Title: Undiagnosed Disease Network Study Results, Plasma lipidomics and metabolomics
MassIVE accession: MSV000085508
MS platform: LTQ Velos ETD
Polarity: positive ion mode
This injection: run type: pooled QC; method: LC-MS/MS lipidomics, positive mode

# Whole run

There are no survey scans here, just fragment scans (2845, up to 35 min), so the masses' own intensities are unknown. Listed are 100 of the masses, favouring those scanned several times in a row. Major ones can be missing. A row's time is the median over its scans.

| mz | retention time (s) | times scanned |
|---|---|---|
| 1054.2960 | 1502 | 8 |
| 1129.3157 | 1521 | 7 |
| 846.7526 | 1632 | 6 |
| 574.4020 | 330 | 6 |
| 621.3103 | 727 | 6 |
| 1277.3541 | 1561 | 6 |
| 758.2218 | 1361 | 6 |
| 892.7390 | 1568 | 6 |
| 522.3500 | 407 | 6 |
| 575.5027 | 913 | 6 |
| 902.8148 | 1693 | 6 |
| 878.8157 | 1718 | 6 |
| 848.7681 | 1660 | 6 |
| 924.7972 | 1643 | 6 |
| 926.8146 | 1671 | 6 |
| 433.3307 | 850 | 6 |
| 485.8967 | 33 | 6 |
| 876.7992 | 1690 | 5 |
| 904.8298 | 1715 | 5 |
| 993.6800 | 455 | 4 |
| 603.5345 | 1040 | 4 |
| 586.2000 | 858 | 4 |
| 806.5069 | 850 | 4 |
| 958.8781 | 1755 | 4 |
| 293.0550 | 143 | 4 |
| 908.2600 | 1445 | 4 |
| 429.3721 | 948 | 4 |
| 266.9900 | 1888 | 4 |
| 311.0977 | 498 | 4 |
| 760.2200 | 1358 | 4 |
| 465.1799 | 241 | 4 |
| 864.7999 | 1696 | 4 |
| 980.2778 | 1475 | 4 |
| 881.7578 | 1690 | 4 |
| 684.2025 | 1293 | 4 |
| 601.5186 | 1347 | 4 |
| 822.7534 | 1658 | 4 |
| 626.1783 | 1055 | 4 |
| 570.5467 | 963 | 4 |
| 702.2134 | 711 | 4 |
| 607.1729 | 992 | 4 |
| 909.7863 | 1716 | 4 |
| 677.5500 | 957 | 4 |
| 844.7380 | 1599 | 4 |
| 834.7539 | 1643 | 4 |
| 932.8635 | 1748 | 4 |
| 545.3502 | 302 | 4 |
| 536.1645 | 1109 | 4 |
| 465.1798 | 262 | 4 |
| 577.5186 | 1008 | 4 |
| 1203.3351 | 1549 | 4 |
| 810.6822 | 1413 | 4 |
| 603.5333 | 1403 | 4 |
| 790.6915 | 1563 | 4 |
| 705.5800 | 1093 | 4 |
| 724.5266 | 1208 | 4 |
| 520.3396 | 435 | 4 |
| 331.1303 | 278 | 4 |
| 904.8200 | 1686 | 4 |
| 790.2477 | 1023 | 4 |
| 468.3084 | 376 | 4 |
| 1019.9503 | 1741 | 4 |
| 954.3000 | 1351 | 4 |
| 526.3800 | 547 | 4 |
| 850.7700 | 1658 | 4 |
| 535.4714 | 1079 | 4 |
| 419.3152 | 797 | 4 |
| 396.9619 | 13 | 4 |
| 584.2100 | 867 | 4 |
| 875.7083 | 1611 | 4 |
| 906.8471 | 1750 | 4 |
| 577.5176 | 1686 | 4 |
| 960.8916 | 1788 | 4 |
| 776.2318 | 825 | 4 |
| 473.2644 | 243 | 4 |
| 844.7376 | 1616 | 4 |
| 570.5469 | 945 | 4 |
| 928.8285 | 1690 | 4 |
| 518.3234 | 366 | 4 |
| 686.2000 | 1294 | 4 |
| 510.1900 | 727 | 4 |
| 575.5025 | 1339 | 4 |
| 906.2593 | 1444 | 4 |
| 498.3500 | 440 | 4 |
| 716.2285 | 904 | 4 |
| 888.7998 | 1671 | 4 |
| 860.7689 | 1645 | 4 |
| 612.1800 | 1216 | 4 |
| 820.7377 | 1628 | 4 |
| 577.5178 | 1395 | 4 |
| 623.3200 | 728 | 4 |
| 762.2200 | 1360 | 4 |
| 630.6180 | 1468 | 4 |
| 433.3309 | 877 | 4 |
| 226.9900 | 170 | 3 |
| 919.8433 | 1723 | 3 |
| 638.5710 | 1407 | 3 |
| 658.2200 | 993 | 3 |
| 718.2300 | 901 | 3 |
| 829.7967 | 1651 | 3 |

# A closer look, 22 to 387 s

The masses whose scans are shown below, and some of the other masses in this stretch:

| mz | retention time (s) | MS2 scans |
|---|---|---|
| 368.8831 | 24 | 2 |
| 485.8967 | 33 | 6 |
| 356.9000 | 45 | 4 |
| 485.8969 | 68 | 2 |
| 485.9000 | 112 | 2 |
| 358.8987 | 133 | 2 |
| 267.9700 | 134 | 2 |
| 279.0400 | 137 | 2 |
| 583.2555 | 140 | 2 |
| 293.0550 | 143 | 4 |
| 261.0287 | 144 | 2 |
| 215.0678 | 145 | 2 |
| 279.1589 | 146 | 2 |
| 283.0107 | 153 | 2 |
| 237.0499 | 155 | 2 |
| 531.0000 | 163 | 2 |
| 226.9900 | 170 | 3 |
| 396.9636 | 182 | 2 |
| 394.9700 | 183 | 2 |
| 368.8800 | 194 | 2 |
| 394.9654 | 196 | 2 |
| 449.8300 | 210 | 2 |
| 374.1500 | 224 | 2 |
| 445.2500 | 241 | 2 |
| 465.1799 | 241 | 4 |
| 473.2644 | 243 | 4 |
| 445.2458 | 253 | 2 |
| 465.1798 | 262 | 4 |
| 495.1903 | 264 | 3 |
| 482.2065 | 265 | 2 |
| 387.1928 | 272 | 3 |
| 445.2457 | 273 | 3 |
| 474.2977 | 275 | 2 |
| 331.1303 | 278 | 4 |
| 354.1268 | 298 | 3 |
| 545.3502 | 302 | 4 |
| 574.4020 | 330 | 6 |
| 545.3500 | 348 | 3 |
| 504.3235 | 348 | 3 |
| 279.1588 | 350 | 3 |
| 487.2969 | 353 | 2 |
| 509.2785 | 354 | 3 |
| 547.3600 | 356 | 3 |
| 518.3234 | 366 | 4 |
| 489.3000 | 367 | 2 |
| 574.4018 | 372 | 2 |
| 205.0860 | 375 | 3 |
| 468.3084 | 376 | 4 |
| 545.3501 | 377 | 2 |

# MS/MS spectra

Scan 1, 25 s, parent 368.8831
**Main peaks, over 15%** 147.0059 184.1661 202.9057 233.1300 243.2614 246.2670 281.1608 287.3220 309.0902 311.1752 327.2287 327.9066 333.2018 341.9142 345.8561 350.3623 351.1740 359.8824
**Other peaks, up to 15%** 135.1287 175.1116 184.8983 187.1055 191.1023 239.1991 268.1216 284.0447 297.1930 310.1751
Reads as inorganic or metal-containing ion. This scan alone may not settle the call.

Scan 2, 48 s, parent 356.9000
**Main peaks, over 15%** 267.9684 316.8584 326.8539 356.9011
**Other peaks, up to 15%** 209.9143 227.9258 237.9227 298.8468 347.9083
Reads as inorganic or metal-containing ion.

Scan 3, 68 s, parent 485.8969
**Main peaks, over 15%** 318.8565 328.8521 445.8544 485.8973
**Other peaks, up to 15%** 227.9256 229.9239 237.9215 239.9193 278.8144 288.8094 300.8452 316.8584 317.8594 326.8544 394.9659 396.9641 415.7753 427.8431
Reads as inorganic or metal-containing ion.

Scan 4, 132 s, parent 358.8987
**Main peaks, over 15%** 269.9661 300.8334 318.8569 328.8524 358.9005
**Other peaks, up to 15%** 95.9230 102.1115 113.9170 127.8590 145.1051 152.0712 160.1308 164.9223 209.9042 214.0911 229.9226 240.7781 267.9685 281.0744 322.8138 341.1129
Reads as inorganic or metal-containing ion.

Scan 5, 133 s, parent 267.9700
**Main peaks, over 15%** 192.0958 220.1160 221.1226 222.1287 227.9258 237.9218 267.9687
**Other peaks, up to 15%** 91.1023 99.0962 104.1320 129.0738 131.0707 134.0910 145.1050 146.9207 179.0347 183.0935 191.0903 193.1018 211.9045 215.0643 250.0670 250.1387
Reads as inorganic or metal-containing ion. This scan alone may not settle the call.

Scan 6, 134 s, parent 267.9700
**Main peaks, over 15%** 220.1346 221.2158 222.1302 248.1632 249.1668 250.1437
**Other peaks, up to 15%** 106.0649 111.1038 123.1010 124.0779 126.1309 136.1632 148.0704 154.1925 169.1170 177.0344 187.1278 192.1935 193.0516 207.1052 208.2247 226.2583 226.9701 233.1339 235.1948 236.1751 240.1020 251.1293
Reads as inorganic or metal-containing ion. This scan alone may not settle the call.

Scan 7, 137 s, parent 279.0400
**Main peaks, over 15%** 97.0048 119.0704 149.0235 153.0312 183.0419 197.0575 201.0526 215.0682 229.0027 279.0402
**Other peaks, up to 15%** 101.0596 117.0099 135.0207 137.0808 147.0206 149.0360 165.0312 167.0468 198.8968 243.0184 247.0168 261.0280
Mass differences fit 2 H2O to 243.0184. Low-mass fragments fit 119.0704 C5H11O3+. Ranked ion formulas (unconfirmed): C6H17O8P2+ 0.15. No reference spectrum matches.

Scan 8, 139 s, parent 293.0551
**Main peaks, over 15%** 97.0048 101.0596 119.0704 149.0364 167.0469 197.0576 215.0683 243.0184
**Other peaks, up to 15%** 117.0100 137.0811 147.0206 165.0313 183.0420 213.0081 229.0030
Reads as inorganic or metal-containing ion. This scan alone may not settle the call.

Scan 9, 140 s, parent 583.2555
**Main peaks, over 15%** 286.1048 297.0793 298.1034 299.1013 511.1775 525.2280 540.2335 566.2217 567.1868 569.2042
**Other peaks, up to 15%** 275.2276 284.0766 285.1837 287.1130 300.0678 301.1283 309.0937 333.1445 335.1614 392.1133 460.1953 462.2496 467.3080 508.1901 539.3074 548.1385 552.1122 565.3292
Best ion formula, uncertain: C33H35N4O6+. This scan alone may not settle the call.
Fragment ions:
- 335.1614 C17H23N2O5+
- 301.1283 C15H17N4O3+
- 299.1013 C16H15N2O4+
- 298.1034 C12H16N3O6+
- 297.0793 C20H11NO2+•
- 286.1048 C14H14N4O3+•

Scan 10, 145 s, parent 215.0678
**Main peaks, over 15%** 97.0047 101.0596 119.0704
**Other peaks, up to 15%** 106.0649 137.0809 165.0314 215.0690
Best ion formula, uncertain: C6H16O6P+. Class: Organic phosphonic acids and derivatives.
Fragment ions:
- 215.0690 C6H16O6P+ precursor
- 165.0314 C5H10O4P+
- 119.0704 C5H11O3+ (CH5O3P lost)
- 101.0596 C5H9O2+
- 97.0047 CH6O3P+

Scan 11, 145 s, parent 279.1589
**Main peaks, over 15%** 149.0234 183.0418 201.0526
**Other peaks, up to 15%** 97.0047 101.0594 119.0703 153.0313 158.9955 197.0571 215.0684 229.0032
Best ion formula, uncertain: C16H23O4+.
Fragment ions:
- 149.0234 C8H5O3+
- 119.0703 C5H11O3+
- 101.0594 C5H9O2+

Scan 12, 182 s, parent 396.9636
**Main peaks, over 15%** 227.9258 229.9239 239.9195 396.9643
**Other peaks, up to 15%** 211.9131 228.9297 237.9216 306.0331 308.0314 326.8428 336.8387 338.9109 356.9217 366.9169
Reads as inorganic or metal-containing ion.

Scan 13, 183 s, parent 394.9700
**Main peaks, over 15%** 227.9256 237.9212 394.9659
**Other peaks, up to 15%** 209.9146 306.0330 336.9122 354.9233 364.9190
Reads as inorganic or metal-containing ion.

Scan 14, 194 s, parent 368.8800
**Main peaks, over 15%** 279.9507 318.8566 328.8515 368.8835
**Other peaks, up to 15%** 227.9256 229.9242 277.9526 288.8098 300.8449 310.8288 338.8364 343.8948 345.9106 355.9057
Reads as inorganic or metal-containing ion.

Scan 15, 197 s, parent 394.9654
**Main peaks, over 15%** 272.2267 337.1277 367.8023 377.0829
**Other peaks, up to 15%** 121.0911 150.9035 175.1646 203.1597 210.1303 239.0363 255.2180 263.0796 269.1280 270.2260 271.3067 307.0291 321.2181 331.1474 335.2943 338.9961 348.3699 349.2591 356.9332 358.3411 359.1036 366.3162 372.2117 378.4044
Reads as inorganic or metal-containing ion. This scan alone may not settle the call.

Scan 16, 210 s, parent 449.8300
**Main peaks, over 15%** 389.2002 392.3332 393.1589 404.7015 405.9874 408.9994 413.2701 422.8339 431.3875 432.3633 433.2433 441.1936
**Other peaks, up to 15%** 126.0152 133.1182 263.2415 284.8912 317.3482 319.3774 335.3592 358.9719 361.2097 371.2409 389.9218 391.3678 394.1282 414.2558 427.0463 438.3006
Reads as inorganic or metal-containing ion. This scan alone may not settle the call.

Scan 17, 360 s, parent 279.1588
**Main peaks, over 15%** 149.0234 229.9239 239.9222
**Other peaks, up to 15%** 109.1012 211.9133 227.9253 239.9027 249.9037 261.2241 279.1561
Likely Dibutyl phthalate, CCCCOC(=O)c1ccccc1C(=O)OCCCC or a close isomer (C16H22O4, [M+H]+).
Fragment ions:
- 279.1561 C16H23O4+ precursor
- 149.0234 C8H5O3+

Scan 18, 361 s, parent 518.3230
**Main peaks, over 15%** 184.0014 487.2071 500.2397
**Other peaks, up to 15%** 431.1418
The ion is C26H49NO7P+. This scan alone may not settle the call. Some main peaks are unassigned, so the spectrum may be mixed.

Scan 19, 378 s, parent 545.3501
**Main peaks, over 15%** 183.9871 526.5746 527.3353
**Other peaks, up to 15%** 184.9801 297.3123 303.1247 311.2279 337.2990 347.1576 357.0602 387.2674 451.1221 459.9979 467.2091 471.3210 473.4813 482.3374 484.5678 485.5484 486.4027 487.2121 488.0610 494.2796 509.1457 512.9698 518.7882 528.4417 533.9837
Best ion formula, uncertain: C31H50N2O4P+. Another ion of the same compound would help confirm this.

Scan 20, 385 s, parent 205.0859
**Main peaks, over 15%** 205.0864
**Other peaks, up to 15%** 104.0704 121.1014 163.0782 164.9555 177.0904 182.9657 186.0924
Best ion formula, uncertain: C12H13O3+.

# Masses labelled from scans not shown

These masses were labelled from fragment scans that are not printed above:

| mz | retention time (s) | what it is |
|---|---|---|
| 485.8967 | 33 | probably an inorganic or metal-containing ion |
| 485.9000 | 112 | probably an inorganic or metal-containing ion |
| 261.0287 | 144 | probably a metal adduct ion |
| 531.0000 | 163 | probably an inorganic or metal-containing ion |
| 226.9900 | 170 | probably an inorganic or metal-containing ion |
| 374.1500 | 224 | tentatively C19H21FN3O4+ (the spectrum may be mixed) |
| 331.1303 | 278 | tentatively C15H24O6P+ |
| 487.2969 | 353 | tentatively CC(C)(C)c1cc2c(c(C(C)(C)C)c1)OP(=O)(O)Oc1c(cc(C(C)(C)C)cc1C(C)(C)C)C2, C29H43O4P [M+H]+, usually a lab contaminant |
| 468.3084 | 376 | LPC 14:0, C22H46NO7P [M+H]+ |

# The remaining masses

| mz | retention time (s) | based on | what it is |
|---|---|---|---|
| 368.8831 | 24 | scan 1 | probably an inorganic or metal-containing ion |
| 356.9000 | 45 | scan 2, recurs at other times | probably an inorganic or metal-containing ion (perhaps background, or a peak's tail) |
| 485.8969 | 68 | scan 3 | probably an inorganic or metal-containing ion |
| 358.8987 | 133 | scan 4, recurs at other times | probably an inorganic or metal-containing ion (perhaps background, or a peak's tail) |
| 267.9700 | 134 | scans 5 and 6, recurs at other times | probably an inorganic or metal-containing ion (perhaps background, or a peak's tail) |
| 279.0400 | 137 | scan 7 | unlabelled |
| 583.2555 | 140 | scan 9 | tentatively C33H35N4O6+ |
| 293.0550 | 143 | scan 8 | probably an inorganic or metal-containing ion |
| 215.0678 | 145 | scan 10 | tentatively C6H16O6P+ |
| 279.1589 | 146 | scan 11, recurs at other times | tentatively C16H23O4+ (perhaps background, or a peak's tail) |
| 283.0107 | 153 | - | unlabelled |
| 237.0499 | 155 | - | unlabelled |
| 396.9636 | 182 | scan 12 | probably an inorganic or metal-containing ion |
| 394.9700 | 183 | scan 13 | probably an inorganic or metal-containing ion |
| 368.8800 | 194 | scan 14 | probably an inorganic or metal-containing ion |
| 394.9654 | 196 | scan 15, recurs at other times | probably an inorganic or metal-containing ion (perhaps background, or a peak's tail) |
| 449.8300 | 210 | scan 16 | probably an inorganic or metal-containing ion |
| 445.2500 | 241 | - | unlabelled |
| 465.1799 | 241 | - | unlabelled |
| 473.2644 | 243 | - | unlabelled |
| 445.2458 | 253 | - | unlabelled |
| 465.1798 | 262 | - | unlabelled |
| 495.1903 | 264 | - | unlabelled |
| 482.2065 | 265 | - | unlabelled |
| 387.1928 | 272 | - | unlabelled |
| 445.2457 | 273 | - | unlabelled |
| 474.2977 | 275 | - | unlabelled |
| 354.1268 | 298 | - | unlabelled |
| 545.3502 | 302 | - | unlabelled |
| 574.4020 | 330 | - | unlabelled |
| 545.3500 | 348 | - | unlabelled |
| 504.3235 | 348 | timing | probably [M+NH4]+ of the molecule that gives 487.2969 (C29H43O4P), usually a lab contaminant |
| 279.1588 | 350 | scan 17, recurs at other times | likely Dibutyl phthalate or an isomer, C16H22O4 [M+H]+, usually a lab contaminant (perhaps background, or a peak's tail) |
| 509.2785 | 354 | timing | probably [M+Na]+ of the molecule that gives 487.2969 (C29H43O4P), usually a lab contaminant |
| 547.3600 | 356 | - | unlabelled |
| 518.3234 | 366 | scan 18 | probably C26H49NO7P+ (the spectrum may be mixed) |
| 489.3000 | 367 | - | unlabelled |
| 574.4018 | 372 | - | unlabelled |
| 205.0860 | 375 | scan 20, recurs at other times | tentatively C12H13O3+ (perhaps background, or a peak's tail) |
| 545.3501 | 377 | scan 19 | tentatively C31H50N2O4P+ |

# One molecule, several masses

- At 353 s, 3 masses probably come from one molecule, tentatively CC(C)(C)c1cc2c(c(C(C)(C)C)c1)OP(=O)(O)Oc1c(cc(C(C)(C)C)cc1C(C)(C)C)C2 (C29H43O4P), usually a lab contaminant: 487.2969 [M+H]+, 509.2785 [M+Na]+ and 504.3235 [M+NH4]+.